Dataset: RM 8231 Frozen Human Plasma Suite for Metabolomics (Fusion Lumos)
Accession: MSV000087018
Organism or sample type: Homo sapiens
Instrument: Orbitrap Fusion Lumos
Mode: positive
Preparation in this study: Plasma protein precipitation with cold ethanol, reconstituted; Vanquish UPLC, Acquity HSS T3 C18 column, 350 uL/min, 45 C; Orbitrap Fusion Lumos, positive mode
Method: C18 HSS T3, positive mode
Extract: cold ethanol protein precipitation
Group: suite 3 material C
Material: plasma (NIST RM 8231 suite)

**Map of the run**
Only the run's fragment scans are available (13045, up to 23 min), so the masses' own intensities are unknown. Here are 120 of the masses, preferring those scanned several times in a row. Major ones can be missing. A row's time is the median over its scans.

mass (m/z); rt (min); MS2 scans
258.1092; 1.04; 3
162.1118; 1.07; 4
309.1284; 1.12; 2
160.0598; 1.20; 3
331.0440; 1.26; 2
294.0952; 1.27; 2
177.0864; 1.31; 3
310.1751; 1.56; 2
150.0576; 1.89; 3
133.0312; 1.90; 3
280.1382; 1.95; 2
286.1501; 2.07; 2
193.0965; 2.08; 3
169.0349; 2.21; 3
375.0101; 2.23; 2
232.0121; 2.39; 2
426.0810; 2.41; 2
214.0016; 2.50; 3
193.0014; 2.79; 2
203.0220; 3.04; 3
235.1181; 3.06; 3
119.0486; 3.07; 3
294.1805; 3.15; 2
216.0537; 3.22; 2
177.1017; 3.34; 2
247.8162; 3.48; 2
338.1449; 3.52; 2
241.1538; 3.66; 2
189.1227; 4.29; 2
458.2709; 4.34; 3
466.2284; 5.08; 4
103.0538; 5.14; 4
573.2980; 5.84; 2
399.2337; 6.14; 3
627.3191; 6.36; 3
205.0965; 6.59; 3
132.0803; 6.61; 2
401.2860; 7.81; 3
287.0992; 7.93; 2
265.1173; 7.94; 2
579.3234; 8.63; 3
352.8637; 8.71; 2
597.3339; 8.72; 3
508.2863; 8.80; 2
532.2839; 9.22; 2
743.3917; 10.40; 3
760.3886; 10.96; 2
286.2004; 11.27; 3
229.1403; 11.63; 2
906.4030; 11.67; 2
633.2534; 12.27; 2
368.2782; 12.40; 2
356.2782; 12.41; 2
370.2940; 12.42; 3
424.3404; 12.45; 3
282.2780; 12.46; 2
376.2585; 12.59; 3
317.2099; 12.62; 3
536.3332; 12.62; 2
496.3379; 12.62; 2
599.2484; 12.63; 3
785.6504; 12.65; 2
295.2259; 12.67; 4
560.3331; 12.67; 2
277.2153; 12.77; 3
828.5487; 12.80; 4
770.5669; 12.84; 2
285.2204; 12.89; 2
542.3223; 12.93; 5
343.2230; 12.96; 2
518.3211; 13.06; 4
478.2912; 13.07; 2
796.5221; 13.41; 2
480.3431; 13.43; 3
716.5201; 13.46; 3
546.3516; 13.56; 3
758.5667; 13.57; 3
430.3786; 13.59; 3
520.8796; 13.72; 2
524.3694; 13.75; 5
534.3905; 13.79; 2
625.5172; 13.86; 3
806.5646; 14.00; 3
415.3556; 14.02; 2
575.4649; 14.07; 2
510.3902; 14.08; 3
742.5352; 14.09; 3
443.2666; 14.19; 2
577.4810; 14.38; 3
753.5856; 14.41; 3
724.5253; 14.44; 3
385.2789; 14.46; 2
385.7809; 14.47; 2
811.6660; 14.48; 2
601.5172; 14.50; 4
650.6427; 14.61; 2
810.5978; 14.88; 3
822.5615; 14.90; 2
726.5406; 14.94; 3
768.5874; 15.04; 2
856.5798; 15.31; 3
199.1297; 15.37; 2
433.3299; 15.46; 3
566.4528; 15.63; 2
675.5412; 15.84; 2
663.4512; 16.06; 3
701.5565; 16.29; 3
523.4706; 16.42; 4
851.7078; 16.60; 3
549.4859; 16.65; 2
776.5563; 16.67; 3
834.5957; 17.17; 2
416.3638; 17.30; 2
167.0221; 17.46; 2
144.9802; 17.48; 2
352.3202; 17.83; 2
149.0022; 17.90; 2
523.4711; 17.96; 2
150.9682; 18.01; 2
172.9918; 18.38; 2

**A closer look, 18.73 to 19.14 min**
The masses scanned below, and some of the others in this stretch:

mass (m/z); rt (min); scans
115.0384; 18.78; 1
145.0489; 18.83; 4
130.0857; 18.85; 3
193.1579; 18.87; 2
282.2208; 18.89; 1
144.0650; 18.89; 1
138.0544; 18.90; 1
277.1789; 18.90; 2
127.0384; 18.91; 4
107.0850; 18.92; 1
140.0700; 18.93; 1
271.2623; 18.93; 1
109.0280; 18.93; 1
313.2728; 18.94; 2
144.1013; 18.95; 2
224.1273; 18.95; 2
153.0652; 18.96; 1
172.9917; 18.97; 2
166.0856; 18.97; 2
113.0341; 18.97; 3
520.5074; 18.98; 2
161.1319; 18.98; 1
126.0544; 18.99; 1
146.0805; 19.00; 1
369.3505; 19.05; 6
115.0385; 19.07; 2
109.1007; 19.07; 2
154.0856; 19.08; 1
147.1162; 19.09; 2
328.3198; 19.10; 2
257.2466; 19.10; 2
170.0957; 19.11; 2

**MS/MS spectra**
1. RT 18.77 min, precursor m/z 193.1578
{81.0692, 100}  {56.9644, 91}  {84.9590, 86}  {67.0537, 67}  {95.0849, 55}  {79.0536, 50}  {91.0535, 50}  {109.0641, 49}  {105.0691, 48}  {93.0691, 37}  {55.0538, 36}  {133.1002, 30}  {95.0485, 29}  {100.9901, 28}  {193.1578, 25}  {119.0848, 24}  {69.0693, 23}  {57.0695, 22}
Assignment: Ion formula C13H21O+; adduct and structure open. Confidence 1.00.
Peak assignments: 55.0538 = C4H7+; 57.0695 = C4H9+; 67.0537 = C5H7+; 69.0693 = C5H9+; 79.0536 = C6H7+; 81.0692 = C6H9+; 91.0535 = C7H7+; 93.0691 = C7H9+; 95.0485 = C6H7O+ (C7H14 lost); 95.0849 = C7H11+ (C6H10O lost); 105.0691 = C8H9+ (C5H12O lost); 109.0641 = C7H9O+ (C6H12 lost); 119.0848 = C9H11+ (C4H10O lost); 133.1002 = C10H13+ (C3H8O lost); 193.1578 = C13H21O+ precursor

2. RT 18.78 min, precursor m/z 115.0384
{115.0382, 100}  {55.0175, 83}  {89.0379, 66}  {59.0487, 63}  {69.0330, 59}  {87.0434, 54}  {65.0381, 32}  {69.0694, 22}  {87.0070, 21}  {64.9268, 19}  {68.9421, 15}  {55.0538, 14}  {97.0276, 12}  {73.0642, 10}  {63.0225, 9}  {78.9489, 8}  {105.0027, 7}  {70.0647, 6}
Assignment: Likely formula C5H6O3 ([M+H]+, ion C5H7O3+). Confidence 0.94.
Possible structures for C5H6O3 [M+H]+ (probability): CC1=C(O)C(=O)CO1 (7%); 2-methoxy-2H-furan-5-one, COC1C=CC(=O)O1 (4%); 3-methoxy-2(5h)-furanone, COC1=CCOC1=O (4%); 4-Methoxy-2(5H)-furanone, COC1=CC(=O)OC1 (4%); not listed (81%)
Peak assignments: 55.0175 = C3H3O+ (C2H4O2 lost); 59.0487 = C3H7O+ (C2O2 lost); 69.0330 = C4H5O+ (CH2O2 lost); 87.0070 = C3H3O3+ (C2H4 lost); 87.0434 = C4H7O2+ (CO lost); 97.0276 = C5H5O2+ (H2O lost); 115.0382 = C5H7O3+ precursor

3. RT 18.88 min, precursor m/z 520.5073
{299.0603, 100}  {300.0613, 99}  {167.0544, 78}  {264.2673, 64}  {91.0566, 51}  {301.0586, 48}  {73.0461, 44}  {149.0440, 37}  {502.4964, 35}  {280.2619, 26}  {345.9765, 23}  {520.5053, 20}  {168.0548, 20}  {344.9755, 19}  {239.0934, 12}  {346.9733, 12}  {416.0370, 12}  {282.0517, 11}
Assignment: [M+H-H2O]+ of Cer 18:1;O2/16:0, C34H67NO3 (rule-based lipid annotation). Double-bond positions are not determined.
Peak assignments: 264.2673 = C18H34N+; 280.2619 = C18H34NO+; 502.4964 = C34H64NO+ (H2O lost); 520.5053 = C34H66NO2+ precursor

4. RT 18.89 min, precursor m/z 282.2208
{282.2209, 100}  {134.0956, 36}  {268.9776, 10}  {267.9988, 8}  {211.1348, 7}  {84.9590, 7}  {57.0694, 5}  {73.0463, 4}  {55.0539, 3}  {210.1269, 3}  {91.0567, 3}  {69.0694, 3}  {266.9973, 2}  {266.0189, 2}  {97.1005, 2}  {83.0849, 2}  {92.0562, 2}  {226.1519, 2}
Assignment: Ion formula C20H28N+; adduct and structure open. Confidence 0.98.
Possible structures for C20H27N [M+H]+ (probability): N-phenyl-4-(2,4,4-trimethylpentan-2-yl)aniline, CC(C)(C)CC(C)(C)c1ccc(Nc2ccccc2)cc1 (11%); DBDPA, CC(C)(C)c1ccc(Nc2ccc(C(C)(C)C)cc2)cc1 (4%); not listed (85%)
Peak assignments: 55.0539 = C4H7+; 57.0694 = C4H9+; 69.0694 = C5H9+; 83.0849 = C6H11+; 97.1005 = C7H13+; 134.0956 = C9H12N+; 210.1269 = C15H16N+ (C5H12 lost); 211.1348 = C15H17N+•; 282.2209 = C20H28N+ precursor

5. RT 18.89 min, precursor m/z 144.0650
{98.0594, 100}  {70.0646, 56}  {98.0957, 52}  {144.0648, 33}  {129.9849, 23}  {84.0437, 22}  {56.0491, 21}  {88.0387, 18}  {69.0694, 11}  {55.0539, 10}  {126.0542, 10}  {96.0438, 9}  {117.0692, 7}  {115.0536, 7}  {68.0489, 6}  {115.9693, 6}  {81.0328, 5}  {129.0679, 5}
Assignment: Ion formula C6H10NO3+; adduct and structure open. Confidence 0.95.
Peak assignments: 55.0539 = C4H7+ (C2H3NO3 lost); 56.0491 = C3H6N+ (C3H4O3 lost); 68.0489 = C4H6N+ (C2H4O3 lost); 69.0694 = C5H9+ (CHNO3 lost); 70.0646 = C4H8N+ (C2H2O3 lost); 81.0328 = C5H5O+ (CH5NO2 lost); 84.0437 = C4H6NO+ (C2H4O2 lost); 88.0387 = C3H6NO2+ (C3H4O lost); 96.0438 = C5H6NO+ (CH4O2 lost); 98.0594 = C5H8NO+ (CH2O2 lost); 126.0542 = C6H8NO2+ (H2O lost); 144.0648 = C6H10NO3+ precursor

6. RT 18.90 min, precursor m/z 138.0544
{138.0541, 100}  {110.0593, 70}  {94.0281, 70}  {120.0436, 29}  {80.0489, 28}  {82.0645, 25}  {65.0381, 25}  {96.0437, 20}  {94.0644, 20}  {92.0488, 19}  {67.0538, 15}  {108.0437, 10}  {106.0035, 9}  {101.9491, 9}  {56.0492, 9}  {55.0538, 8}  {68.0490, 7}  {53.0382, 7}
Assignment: Ion formula C7H8NO2+; adduct and structure open. Confidence 1.00.
Peak assignments: 53.0382 = C4H5+ (C3H3NO2 lost); 55.0538 = C4H7+ (C3HNO2 lost); 56.0492 = C3H6N+ (C4H2O2 lost); 65.0381 = C5H5+ (C2H3NO2 lost); 67.0538 = C5H7+ (C2HNO2 lost); 68.0490 = C4H6N+ (C3H2O2 lost); 80.0489 = C5H6N+ (C2H2O2 lost); 82.0645 = C5H8N+ (C2O2 lost); 92.0488 = C6H6N+ (CH2O2 lost); 94.0281 = C5H4NO+ (C2H4O lost); 94.0644 = C6H8N+ (CO2 lost); 96.0437 = C5H6NO+ (C2H2O lost); 108.0437 = C6H6NO+ (CH2O lost); 110.0593 = C6H8NO+ (CO lost); 120.0436 = C7H6NO+ (H2O lost); 138.0541 = C7H8NO2+ precursor

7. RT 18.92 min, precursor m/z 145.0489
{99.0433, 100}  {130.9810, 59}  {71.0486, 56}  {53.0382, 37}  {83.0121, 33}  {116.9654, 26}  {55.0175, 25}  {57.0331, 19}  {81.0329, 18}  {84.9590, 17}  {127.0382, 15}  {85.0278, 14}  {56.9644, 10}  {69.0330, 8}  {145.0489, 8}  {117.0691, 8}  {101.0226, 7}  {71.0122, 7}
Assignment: Ion formula C6H9O4+; adduct and structure open. May be an in-source fragment. Confidence 1.00.
Peak assignments: 53.0382 = C4H5+ (C2H4O4 lost); 55.0175 = C3H3O+ (C3H6O3 lost); 57.0331 = C3H5O+ (C3H4O3 lost); 69.0330 = C4H5O+ (C2H4O3 lost); 71.0122 = C3H3O2+ (C3H6O2 lost); 71.0486 = C4H7O+ (C2H2O3 lost); 81.0329 = C5H5O+ (CH2O2 + H2O lost); 83.0121 = C4H3O2+ (C2H6O2 lost); 85.0278 = C4H5O2+ (C2H4O2 lost); 99.0433 = C5H7O2+ (CH2O2 lost); 101.0226 = C4H5O3+ (C2H4O lost); 127.0382 = C6H7O3+ (H2O lost); 145.0489 = C6H9O4+ precursor

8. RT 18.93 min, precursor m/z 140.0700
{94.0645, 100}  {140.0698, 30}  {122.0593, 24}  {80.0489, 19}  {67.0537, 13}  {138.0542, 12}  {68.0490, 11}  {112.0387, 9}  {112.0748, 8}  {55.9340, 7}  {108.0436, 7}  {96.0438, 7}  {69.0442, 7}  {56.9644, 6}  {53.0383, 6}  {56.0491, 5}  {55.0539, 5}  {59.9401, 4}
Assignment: Ion formula C7H10NO2+; adduct and structure open. Confidence 1.00.
Possible structures (probability): deferiprone, Cc1c(O)c(=O)ccn1C as [M+H]+ (7%); 5-(hydroxymethyl)-1-methylpyrrole-2-carbaldehyde, Cn1c(C=O)ccc1CO as [M+H]+ (6%); 1,4-dimethylpyridin-1-ium-2,3-diol, Cc1cc[n+](C)c(O)c1O as [M+H]+ (3%); not listed (84%)
Peak assignments: 53.0383 = C4H5+ (C3H5NO2 lost); 55.0539 = C4H7+ (C3H3NO2 lost); 56.0491 = C3H6N+ (C4H4O2 lost); 67.0537 = C5H7+ (C2H3NO2 lost); 68.0490 = C4H6N+ (C3H4O2 lost); 80.0489 = C5H6N+ (C2H4O2 lost); 94.0645 = C6H8N+ (CH2O2 lost); 96.0438 = C5H6NO+ (C2H4O lost); 108.0436 = C6H6NO+ (CH4O lost); 112.0387 = C5H6NO2+ (C2H4 lost); 112.0748 = C6H10NO+ (CO lost); 122.0593 = C7H8NO+ (H2O lost); 140.0698 = C7H10NO2+ precursor

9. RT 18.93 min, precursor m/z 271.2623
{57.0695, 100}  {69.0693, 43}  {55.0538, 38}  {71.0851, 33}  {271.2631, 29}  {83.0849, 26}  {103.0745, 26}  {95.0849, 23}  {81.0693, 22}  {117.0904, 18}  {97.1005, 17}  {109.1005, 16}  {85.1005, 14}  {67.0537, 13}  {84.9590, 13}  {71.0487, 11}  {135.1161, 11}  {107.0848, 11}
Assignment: Likely formula C17H34O2 ([M+H]+, ion C17H35O2+). Confidence 0.95. Likely class: Fatty Acyls.
Possible structures for C17H34O2 [M+H]+ (probability): Methyl hexadecanoate, CCCCCCCCCCCCCCCC(=O)OC (37%); not listed (63%)
Peak assignments: 55.0538 = C4H7+; 57.0695 = C4H9+; 67.0537 = C5H7+; 69.0693 = C5H9+; 71.0487 = C4H7O+; 71.0851 = C5H11+; 81.0693 = C6H9+; 83.0849 = C6H11+; 85.1005 = C6H13+; 95.0849 = C7H11+; 97.1005 = C7H13+; 103.0745 = C5H11O2+; 107.0848 = C8H11+; 109.1005 = C8H13+; 117.0904 = C6H13O2+; 135.1161 = C10H15+; 271.2631 = C17H35O2+ precursor

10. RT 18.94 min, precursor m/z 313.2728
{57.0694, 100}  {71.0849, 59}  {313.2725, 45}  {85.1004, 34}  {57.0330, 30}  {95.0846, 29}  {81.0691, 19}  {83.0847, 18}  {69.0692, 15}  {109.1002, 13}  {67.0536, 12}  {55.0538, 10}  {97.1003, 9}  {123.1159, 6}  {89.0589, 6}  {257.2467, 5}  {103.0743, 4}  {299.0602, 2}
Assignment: Ion formula C19H37O3+; adduct and structure open. Confidence 1.00. Likely class: Glycerolipids.
Peak assignments: 55.0538 = C4H7+; 57.0330 = C3H5O+; 57.0694 = C4H9+; 67.0536 = C5H7+; 69.0692 = C5H9+; 71.0849 = C5H11+; 81.0691 = C6H9+; 83.0847 = C6H11+; 85.1004 = C6H13+; 95.0846 = C7H11+; 97.1003 = C7H13+; 109.1002 = C8H13+; 123.1159 = C9H15+; 257.2467 = C16H33O2+ (C3H4O lost); 313.2725 = C19H37O3+ precursor

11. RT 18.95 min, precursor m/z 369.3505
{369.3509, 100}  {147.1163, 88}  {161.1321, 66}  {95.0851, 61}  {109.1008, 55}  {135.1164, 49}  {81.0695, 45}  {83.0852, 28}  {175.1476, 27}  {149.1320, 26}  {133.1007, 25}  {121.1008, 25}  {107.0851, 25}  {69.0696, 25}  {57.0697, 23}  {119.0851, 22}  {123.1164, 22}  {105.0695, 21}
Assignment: Ion formula C27H45+; adduct and structure open. Confidence 1.00.
Possible structures (probability): Cholestan-3-One, CC(C)CCCC(C)C1CCC2C3CCC4CC(=O)CCC4(C)C3CCC12C as [M+H-H2O]+ (18%); 5-beta-cholestan-3-beta,6-beta-diol, CC(C)CCCC(C)C1CCC2C3CC(O)C4CC(O)CCC4(C)C3CCC12C as [M+H-2H2O]+ (7%); 5beta-cholestane-3alpha,7alpha-diol, CC(C)CCCC(C)C1CCC2C3C(O)CC4CC(O)CCC4(C)C3CCC12C as [M+H-2H2O]+ (6%); 5alpha-Hydroxycholesterol, CC(C)CCCC(C)C1CCC2C3CCC4(O)CC(O)CCC4(C)C3CCC12C as [M+H-2H2O]+ (6%); CC(C)CCCC(C)C1CCC2C3CCC4CC(O)CC(O)C4(C)C3CCC12C as [M+H-2H2O]+ (5%); not listed (58%)
Peak assignments: 57.0697 = C4H9+; 69.0696 = C5H9+; 81.0695 = C6H9+; 83.0852 = C6H11+; 95.0851 = C7H11+; 105.0695 = C8H9+; 107.0851 = C8H11+; 109.1008 = C8H13+; 119.0851 = C9H11+; 121.1008 = C9H13+; 123.1164 = C9H15+; 133.1007 = C10H13+; 135.1164 = C10H15+; 147.1163 = C11H15+; 149.1320 = C11H17+; 161.1321 = C12H17+; 175.1476 = C13H19+; 369.3509 = C27H45+ precursor

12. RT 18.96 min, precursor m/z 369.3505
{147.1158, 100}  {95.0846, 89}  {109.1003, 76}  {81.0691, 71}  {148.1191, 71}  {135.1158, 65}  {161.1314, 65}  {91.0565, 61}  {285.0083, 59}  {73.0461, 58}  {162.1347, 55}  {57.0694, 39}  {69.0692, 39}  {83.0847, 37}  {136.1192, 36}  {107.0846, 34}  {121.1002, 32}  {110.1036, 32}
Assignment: Ion formula C27H45+; adduct and structure open. Confidence 0.98.
Peak assignments: 57.0694 = C4H9+; 69.0692 = C5H9+; 81.0691 = C6H9+; 83.0847 = C6H11+; 95.0846 = C7H11+; 107.0846 = C8H11+; 109.1003 = C8H13+; 121.1002 = C9H13+; 135.1158 = C10H15+; 147.1158 = C11H15+; 161.1314 = C12H17+

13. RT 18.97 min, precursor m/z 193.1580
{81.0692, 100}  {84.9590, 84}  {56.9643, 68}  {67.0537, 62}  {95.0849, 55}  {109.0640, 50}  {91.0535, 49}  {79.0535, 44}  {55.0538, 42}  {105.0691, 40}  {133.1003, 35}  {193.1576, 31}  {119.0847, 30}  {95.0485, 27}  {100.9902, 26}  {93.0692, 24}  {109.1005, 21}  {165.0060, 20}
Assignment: Ion formula C13H21O+; adduct and structure open. Confidence 1.00.
Peak assignments: 55.0538 = C4H7+; 67.0537 = C5H7+; 79.0535 = C6H7+; 81.0692 = C6H9+; 91.0535 = C7H7+; 93.0692 = C7H9+; 95.0485 = C6H7O+ (C7H14 lost); 95.0849 = C7H11+ (C6H10O lost); 105.0691 = C8H9+ (C5H12O lost); 109.0640 = C7H9O+ (C6H12 lost); 109.1005 = C8H13+ (C5H8O lost); 119.0847 = C9H11+ (C4H10O lost); 133.1003 = C10H13+ (C3H8O lost); 193.1576 = C13H21O+ precursor

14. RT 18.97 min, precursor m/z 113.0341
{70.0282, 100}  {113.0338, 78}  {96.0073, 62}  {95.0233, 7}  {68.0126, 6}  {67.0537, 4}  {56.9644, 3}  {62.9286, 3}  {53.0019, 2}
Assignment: Likely formula C4H4N2O2 ([M+H]+, ion C4H5N2O2+). Confidence 0.98. Likely class: Diazines.
Possible structures for C4H4N2O2 [M+H]+ (probability): Uracil, O=c1cc[nH]c(=O)[nH]1 (39%); not listed (61%)
Peak assignments: 68.0126 = C3H2NO+ (CH3NO lost); 70.0282 = C3H4NO+ (HNCO lost); 95.0233 = C4H3N2O+ (H2O lost); 96.0073 = C4H2NO2+ (NH3 lost); 113.0338 = C4H5N2O2+ precursor

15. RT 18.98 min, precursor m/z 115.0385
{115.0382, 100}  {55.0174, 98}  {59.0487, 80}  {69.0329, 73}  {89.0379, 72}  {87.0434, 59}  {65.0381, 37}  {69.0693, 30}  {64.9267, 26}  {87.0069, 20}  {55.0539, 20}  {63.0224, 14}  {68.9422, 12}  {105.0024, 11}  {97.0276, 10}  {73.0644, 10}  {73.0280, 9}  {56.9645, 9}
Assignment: Ion formula C5H7O3+; adduct and structure open. May be an in-source fragment. Confidence 0.98.
Peak assignments: 55.0174 = C3H3O+ (C2H4O2 lost); 59.0487 = C3H7O+ (C2O2 lost); 69.0329 = C4H5O+ (CH2O2 lost); 73.0280 = C3H5O2+ (C2H2O lost); 87.0069 = C3H3O3+ (C2H4 lost); 87.0434 = C4H7O2+ (CO lost); 97.0276 = C5H5O2+ (H2O lost); 115.0382 = C5H7O3+ precursor

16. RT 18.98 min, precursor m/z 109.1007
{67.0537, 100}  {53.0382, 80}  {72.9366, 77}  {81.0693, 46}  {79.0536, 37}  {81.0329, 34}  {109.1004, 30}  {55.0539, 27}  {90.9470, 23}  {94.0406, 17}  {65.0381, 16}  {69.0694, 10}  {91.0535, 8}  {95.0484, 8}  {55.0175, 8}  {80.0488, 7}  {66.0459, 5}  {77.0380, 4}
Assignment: Ion formula C8H13+; adduct and structure open. May be an in-source fragment. Confidence 0.99.
Peak assignments: 53.0382 = C4H5+ (C4H8 lost); 55.0539 = C4H7+ (C4H6 lost); 65.0381 = C5H5+ (C3H8 lost); 67.0537 = C5H7+ (C3H6 lost); 69.0694 = C5H9+ (C3H4 lost); 79.0536 = C6H7+ (C2H6 lost); 81.0693 = C6H9+ (C2H4 lost); 109.1004 = C8H13+ precursor

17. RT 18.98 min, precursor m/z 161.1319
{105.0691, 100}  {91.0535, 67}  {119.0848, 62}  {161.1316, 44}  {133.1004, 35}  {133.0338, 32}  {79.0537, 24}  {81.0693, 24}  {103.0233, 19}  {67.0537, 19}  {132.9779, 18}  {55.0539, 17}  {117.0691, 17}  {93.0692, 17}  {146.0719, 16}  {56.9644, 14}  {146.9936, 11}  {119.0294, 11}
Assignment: Ion formula C12H17+; adduct and structure open. Confidence 0.99.
Possible structures for C12H18O [M+H-H2O]+ (probability): 1-ethenyl-2-methyl-5-prop-1-en-2-ylcyclohex-2-en-1-ol, C=CC1(O)CC(C(=C)C)CC=C1C (19%); not listed (81%)
Peak assignments: 55.0539 = C4H7+; 67.0537 = C5H7+ (C7H10 lost); 79.0537 = C6H7+ (C6H10 lost); 81.0693 = C6H9+ (C6H8 lost); 91.0535 = C7H7+ (C5H10 lost); 93.0692 = C7H9+ (C5H8 lost); 105.0691 = C8H9+ (C4H8 lost); 117.0691 = C9H9+ (C3H8 lost); 119.0848 = C9H11+ (C3H6 lost); 133.1004 = C10H13+ (C2H4 lost); 161.1316 = C12H17+ precursor

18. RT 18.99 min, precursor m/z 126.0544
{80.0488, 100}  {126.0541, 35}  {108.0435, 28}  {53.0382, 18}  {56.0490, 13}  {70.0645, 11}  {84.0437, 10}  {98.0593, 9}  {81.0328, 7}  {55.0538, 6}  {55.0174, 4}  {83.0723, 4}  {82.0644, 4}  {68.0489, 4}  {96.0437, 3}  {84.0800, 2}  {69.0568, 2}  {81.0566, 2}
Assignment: Ion formula C6H8NO2+; adduct and structure open. Confidence 1.00.
Peak assignments: 53.0382 = C4H5+ (C2H3NO2 lost); 55.0174 = C3H3O+ (C3H5NO lost); 55.0538 = C4H7+ (C2HNO2 lost); 56.0490 = C3H6N+ (C3H2O2 lost); 70.0645 = C4H8N+ (C2O2 lost); 80.0488 = C5H6N+ (CH2O2 lost); 81.0328 = C5H5O+ (CH3NO lost); 82.0644 = C5H8N+ (CO2 lost); 84.0437 = C4H6NO+ (C2H2O lost); 98.0593 = C5H8NO+ (CO lost); 108.0435 = C6H6NO+ (H2O lost); 126.0541 = C6H8NO2+ precursor

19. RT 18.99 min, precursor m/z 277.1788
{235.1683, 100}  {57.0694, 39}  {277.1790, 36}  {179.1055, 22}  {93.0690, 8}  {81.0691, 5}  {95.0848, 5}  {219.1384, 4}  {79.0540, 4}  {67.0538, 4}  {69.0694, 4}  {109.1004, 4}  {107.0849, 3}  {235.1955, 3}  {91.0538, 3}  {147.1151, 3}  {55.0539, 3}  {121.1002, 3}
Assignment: Ion formula C17H25O3+; adduct and structure open. Confidence 1.00.
Peak assignments: 57.0694 = C4H9+; 67.0538 = C5H7+; 79.0540 = C6H7+; 81.0691 = C6H9+; 93.0690 = C7H9+; 95.0848 = C7H11+; 179.1055 = C11H15O2+ (C6H10O lost); 235.1683 = C15H23O2+ (C2H2O lost); 277.1790 = C17H25O3+ precursor

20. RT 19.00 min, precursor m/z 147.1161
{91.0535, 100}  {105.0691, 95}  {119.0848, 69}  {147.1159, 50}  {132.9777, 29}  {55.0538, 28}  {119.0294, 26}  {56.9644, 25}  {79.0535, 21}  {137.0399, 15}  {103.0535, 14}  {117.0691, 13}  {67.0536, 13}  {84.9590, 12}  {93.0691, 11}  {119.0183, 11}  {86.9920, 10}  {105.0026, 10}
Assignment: Ion formula C11H15+; adduct and structure open. Confidence 0.99.
Peak assignments: 55.0538 = C4H7+ (C7H8 lost); 67.0536 = C5H7+ (C6H8 lost); 79.0535 = C6H7+ (C5H8 lost); 91.0535 = C7H7+ (C4H8 lost); 93.0691 = C7H9+ (C4H6 lost); 103.0535 = C8H7+ (C3H8 lost); 105.0691 = C8H9+ (C3H6 lost); 117.0691 = C9H9+ (C2H6 lost); 119.0848 = C9H11+ (C2H4 lost); 147.1159 = C11H15+ precursor

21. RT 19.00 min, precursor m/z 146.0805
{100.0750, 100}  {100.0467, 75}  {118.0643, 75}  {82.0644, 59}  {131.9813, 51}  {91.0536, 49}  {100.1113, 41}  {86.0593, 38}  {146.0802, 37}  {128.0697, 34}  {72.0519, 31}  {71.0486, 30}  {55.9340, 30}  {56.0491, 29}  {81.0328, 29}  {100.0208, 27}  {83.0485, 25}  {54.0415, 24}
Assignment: Ion formula C6H12NO3+; adduct and structure open. Another ion of the same compound would help confirm this. Confidence 0.97.
Peak assignments: 56.0491 = C3H6N+ (C3H6O3 lost); 71.0486 = C4H7O+ (C2H5NO2 lost); 81.0328 = C5H5O+; 82.0644 = C5H8N+ (CH2O2 + H2O lost); 83.0485 = C5H7O+ (CH5NO2 lost); 86.0593 = C4H8NO+ (C2H4O2 lost); 100.0750 = C5H10NO+ (CH2O2 lost); 128.0697 = C6H10NO2+ (H2O lost); 146.0802 = C6H12NO3+ precursor

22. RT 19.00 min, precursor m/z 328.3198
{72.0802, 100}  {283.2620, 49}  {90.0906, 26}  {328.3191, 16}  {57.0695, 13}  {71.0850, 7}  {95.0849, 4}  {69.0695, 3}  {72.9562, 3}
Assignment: Likely formula C20H41NO2 ([M+H]+, ion C20H42NO2+). Confidence 0.96. Likely class: Fatty Acyls.
Possible structures for C20H41NO2 [M+H]+ (probability): 2-(dimethylamino)ethyl hexadecanoate, CCCCCCCCCCCCCCCC(=O)OCCN(C)C (16%); 1-(dimethylamino)ethyl hexadecanoate, CCCCCCCCCCCCCCCC(=O)OC(C)N(C)C (9%); not listed (75%)
Peak assignments: 57.0695 = C4H9+; 71.0850 = C5H11+; 72.0802 = C4H10N+; 90.0906 = C4H12NO+; 95.0849 = C7H11+; 283.2620 = C18H35O2+ (C2H7N lost); 328.3191 = C20H42NO2+ precursor

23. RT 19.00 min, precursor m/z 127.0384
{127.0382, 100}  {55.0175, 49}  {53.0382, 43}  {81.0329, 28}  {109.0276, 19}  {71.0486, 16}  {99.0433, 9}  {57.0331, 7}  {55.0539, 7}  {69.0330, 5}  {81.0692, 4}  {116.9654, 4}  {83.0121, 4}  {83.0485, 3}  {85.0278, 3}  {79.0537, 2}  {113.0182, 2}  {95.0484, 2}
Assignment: Ion formula C6H7O3+; adduct and structure open. Confidence 0.99.
Peak assignments: 53.0382 = C4H5+ (C2H2O3 lost); 55.0175 = C3H3O+ (C3H4O2 lost); 55.0539 = C4H7+ (C2O3 lost); 57.0331 = C3H5O+ (C3H2O2 lost); 69.0330 = C4H5O+ (C2H2O2 lost); 71.0486 = C4H7O+ (C2O2 lost); 81.0329 = C5H5O+ (CH2O2 lost); 83.0121 = C4H3O2+ (C2H4O lost); 83.0485 = C5H7O+ (CO2 lost); 85.0278 = C4H5O2+ (C2H2O lost); 99.0433 = C5H7O2+ (CO lost); 109.0276 = C6H5O2+ (H2O lost); 127.0382 = C6H7O3+ precursor

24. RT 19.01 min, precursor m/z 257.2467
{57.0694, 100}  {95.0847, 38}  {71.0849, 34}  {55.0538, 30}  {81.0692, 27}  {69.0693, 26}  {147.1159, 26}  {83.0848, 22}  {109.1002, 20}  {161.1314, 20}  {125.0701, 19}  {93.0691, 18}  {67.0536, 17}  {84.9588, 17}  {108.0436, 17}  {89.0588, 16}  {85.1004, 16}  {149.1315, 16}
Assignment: Ion formula C16H33O2+; adduct and structure open. Confidence 1.00.
Possible structures for C16H32O2 [M+H]+ (probability): Palmitic acid, CCCCCCCCCCCCCCCC(=O)O (7%); not listed (93%)
Peak assignments: 55.0538 = C4H7+; 57.0694 = C4H9+; 67.0536 = C5H7+; 69.0693 = C5H9+; 71.0849 = C5H11+; 81.0692 = C6H9+; 83.0848 = C6H11+; 85.1004 = C6H13+; 93.0691 = C7H9+; 95.0847 = C7H11+; 109.1002 = C8H13+

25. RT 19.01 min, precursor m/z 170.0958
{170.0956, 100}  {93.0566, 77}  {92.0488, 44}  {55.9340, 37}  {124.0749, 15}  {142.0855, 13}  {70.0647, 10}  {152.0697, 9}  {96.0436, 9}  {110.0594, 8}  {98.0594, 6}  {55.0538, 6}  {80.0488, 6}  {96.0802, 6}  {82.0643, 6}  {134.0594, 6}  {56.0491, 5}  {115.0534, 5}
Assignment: Ion formula C12H12N+; adduct and structure open. Confidence 1.00. Likely class: Benzene and substituted derivatives.
Peak assignments: 55.0538 = C4H7+; 56.0491 = C3H6N+; 70.0647 = C4H8N+; 80.0488 = C5H6N+ (C7H6 lost); 82.0643 = C5H8N+ (C7H4 lost); 92.0488 = C6H6N+ (C6H6 lost); 93.0566 = C6H7N+•; 115.0534 = C9H7+ (C3H5N lost); 170.0956 = C12H12N+ precursor

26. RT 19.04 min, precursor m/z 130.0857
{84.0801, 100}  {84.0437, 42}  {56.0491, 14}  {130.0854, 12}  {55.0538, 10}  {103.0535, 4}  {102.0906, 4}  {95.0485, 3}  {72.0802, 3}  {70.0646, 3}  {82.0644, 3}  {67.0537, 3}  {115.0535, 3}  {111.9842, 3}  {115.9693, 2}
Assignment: Ion formula C6H12NO2+; adduct and structure open. Confidence 1.00.
Peak assignments: 55.0538 = C4H7+ (C2H5NO2 lost); 56.0491 = C3H6N+ (C3H6O2 lost); 84.0437 = C4H6NO+ (C2H6O lost); 84.0801 = C5H10N+ (CH2O2 lost); 130.0854 = C6H12NO2+ precursor

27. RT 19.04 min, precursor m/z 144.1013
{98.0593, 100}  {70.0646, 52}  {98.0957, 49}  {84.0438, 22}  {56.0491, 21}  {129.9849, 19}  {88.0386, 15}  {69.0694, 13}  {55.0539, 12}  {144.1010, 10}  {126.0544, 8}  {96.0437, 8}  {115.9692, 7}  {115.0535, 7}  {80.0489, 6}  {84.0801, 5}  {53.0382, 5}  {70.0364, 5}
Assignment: Ion formula C7H14NO2+; adduct and structure open. May be an in-source fragment. Confidence 0.99.
Peak assignments: 53.0382 = C4H5+ (C3H9NO2 lost); 55.0539 = C4H7+ (C3H7NO2 lost); 56.0491 = C3H6N+ (C4H8O2 lost); 69.0694 = C5H9+ (C2H5NO2 lost); 70.0646 = C4H8N+ (C3H6O2 lost); 80.0489 = C5H6N+; 84.0438 = C4H6NO+ (C3H8O lost); 84.0801 = C5H10N+ (C2H4O2 lost); 88.0386 = C3H6NO2+ (C4H8 lost); 96.0437 = C5H6NO+; 98.0593 = C5H8NO+ (C2H6O lost); 98.0957 = C6H12N+ (CH2O2 lost); 144.1010 = C7H14NO2+ precursor

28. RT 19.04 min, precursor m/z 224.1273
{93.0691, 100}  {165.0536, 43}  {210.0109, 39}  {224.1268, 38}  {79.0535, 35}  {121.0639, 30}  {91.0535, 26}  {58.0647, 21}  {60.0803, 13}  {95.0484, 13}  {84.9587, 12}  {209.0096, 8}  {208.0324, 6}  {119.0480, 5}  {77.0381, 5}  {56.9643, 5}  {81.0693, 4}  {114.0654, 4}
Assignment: Ion formula C12H18NO3+; adduct and structure open. Confidence 1.00.
Possible structures for C12H18NO3 [M]+ (probability): tyrosine betaine, C[N+](C)(C)C(Cc1ccc(O)cc1)C(=O)O (10%); C[N+](C)(C)CC(OC(=O)O)c1ccccc1 (in silico) (5%); not listed (85%)
Peak assignments: 58.0647 = C3H8N+; 60.0803 = C3H10N+; 77.0381 = C6H5+; 79.0535 = C6H7+; 81.0693 = C6H9+; 91.0535 = C7H7+; 93.0691 = C7H9+; 95.0484 = C6H7O+; 119.0480 = C8H7O+; 121.0639 = C8H9O+; 165.0536 = C9H9O3+ (C3H9N lost); 224.1268 = C12H18NO3+ precursor

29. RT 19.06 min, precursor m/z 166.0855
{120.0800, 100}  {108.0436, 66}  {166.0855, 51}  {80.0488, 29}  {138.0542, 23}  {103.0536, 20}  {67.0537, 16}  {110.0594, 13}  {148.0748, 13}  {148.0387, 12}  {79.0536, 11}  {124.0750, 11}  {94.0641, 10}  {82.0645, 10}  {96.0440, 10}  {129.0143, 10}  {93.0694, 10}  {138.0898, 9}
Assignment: Ion formula C9H12NO2+; adduct and structure open. Confidence 0.99.
Peak assignments: 67.0537 = C5H7+ (C4H5NO2 lost); 79.0536 = C6H7+ (C3H5NO2 lost); 80.0488 = C5H6N+ (C4H6O2 lost); 82.0645 = C5H8N+ (C4H4O2 lost); 93.0694 = C7H9+ (C2H3NO2 lost); 94.0641 = C6H8N+ (C3H4O2 lost); 96.0440 = C5H6NO+ (C4H6O lost); 103.0536 = C8H7+ (CH5NO2 lost); 108.0436 = C6H6NO+ (C3H6O lost); 110.0594 = C6H8NO+ (C3H4O lost); 120.0800 = C8H10N+ (CH2O2 lost); 124.0750 = C7H10NO+ (C2H2O lost); 138.0542 = C7H8NO2+ (C2H4 lost); 138.0898 = C8H12NO+ (CO lost); 148.0748 = C9H10NO+ (H2O lost); 166.0855 = C9H12NO2+ precursor

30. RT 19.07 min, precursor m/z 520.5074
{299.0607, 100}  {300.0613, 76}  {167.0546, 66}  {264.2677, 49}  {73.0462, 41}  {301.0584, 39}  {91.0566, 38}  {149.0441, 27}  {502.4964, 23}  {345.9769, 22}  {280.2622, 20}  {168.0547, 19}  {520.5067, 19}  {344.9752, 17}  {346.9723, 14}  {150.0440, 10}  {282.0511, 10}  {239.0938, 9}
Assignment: Level 3: Cer 18:1;O2/16:0 | C34H67NO3 | [M+H-H2O]+.
Peak assignments: 264.2677 = C18H34N+; 280.2622 = C18H34NO+; 502.4964 = C34H64NO+ (H2O lost); 520.5067 = C34H66NO2+ precursor

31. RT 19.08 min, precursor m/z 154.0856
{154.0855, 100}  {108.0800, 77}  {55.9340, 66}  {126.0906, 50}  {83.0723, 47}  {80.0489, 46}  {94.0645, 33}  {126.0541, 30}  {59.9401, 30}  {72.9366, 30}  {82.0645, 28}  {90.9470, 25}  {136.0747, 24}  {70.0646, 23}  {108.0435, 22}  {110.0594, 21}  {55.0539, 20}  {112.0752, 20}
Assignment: Ion formula C8H12NO2+; adduct and structure open. Confidence 0.99.
Peak assignments: 55.0539 = C4H7+ (C4H5NO2 lost); 70.0646 = C4H8N+ (C4H4O2 lost); 80.0489 = C5H6N+ (C3H6O2 lost); 82.0645 = C5H8N+ (C3H4O2 lost); 94.0645 = C6H8N+ (C2H4O2 lost); 108.0435 = C6H6NO+ (C2H6O lost); 108.0800 = C7H10N+ (CH2O2 lost); 110.0594 = C6H8NO+ (C2H4O lost); 112.0752 = C6H10NO+ (C2H2O lost); 126.0541 = C6H8NO2+ (C2H4 lost); 126.0906 = C7H12NO+ (CO lost); 136.0747 = C8H10NO+ (H2O lost); 154.0855 = C8H12NO2+ precursor

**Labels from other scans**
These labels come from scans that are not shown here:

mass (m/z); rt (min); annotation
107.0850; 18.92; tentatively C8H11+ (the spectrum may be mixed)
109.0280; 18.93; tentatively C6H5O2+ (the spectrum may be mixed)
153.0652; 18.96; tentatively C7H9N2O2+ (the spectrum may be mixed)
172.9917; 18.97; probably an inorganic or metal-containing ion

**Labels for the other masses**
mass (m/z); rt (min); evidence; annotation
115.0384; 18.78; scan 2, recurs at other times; probably C5H6O3 [M+H]+ (perhaps background, or a peak's tail)
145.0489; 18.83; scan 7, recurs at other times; C6H9O4+ (perhaps background, or a peak's tail)
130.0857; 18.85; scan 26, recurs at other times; C6H12NO2+ (perhaps background, or a peak's tail)
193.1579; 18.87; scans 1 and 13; C13H21O+
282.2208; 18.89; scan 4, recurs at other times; C20H28N+ (perhaps background, or a peak's tail)
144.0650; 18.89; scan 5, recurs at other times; C6H10NO3+ (perhaps background, or a peak's tail)
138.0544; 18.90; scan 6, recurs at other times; C7H8NO2+ (perhaps background, or a peak's tail)
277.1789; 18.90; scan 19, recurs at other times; C17H25O3+ (perhaps background, or a peak's tail)
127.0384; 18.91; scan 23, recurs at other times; C6H7O3+ (perhaps background, or a peak's tail)
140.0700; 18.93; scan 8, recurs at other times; C7H10NO2+ (perhaps background, or a peak's tail)
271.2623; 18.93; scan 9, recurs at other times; probably C17H34O2 [M+H]+ (perhaps background, or a peak's tail)
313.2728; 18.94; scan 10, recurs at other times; C19H37O3+ (perhaps background, or a peak's tail)
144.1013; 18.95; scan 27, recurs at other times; C7H14NO2+ (perhaps background, or a peak's tail)
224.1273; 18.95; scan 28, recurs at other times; C12H18NO3+ (perhaps background, or a peak's tail)
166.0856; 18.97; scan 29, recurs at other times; C9H12NO2+ (perhaps background, or a peak's tail)
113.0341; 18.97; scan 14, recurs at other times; probably C4H4N2O2 [M+H]+ (perhaps background, or a peak's tail)
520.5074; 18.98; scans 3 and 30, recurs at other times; Cer 18:1;O2/16:0, C34H67NO3 [M+H-H2O]+ (perhaps background, or a peak's tail)
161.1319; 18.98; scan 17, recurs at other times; C12H17+ (perhaps background, or a peak's tail)
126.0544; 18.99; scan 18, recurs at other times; C6H8NO2+ (perhaps background, or a peak's tail)
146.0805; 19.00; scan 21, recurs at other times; probably C6H12NO3+ (perhaps background, or a peak's tail)
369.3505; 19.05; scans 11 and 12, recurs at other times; C27H45+ (perhaps background, or a peak's tail)
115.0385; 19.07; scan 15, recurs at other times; C5H7O3+ (perhaps background, or a peak's tail)
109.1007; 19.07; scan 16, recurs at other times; C8H13+ (perhaps background, or a peak's tail)
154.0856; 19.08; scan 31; C8H12NO2+
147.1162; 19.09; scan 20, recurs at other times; C11H15+ (perhaps background, or a peak's tail)
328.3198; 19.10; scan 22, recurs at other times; probably C20H41NO2 [M+H]+ (perhaps background, or a peak's tail)
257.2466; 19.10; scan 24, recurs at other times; C16H33O2+ (perhaps background, or a peak's tail)
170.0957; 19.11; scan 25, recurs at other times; C12H12N+ (perhaps background, or a peak's tail)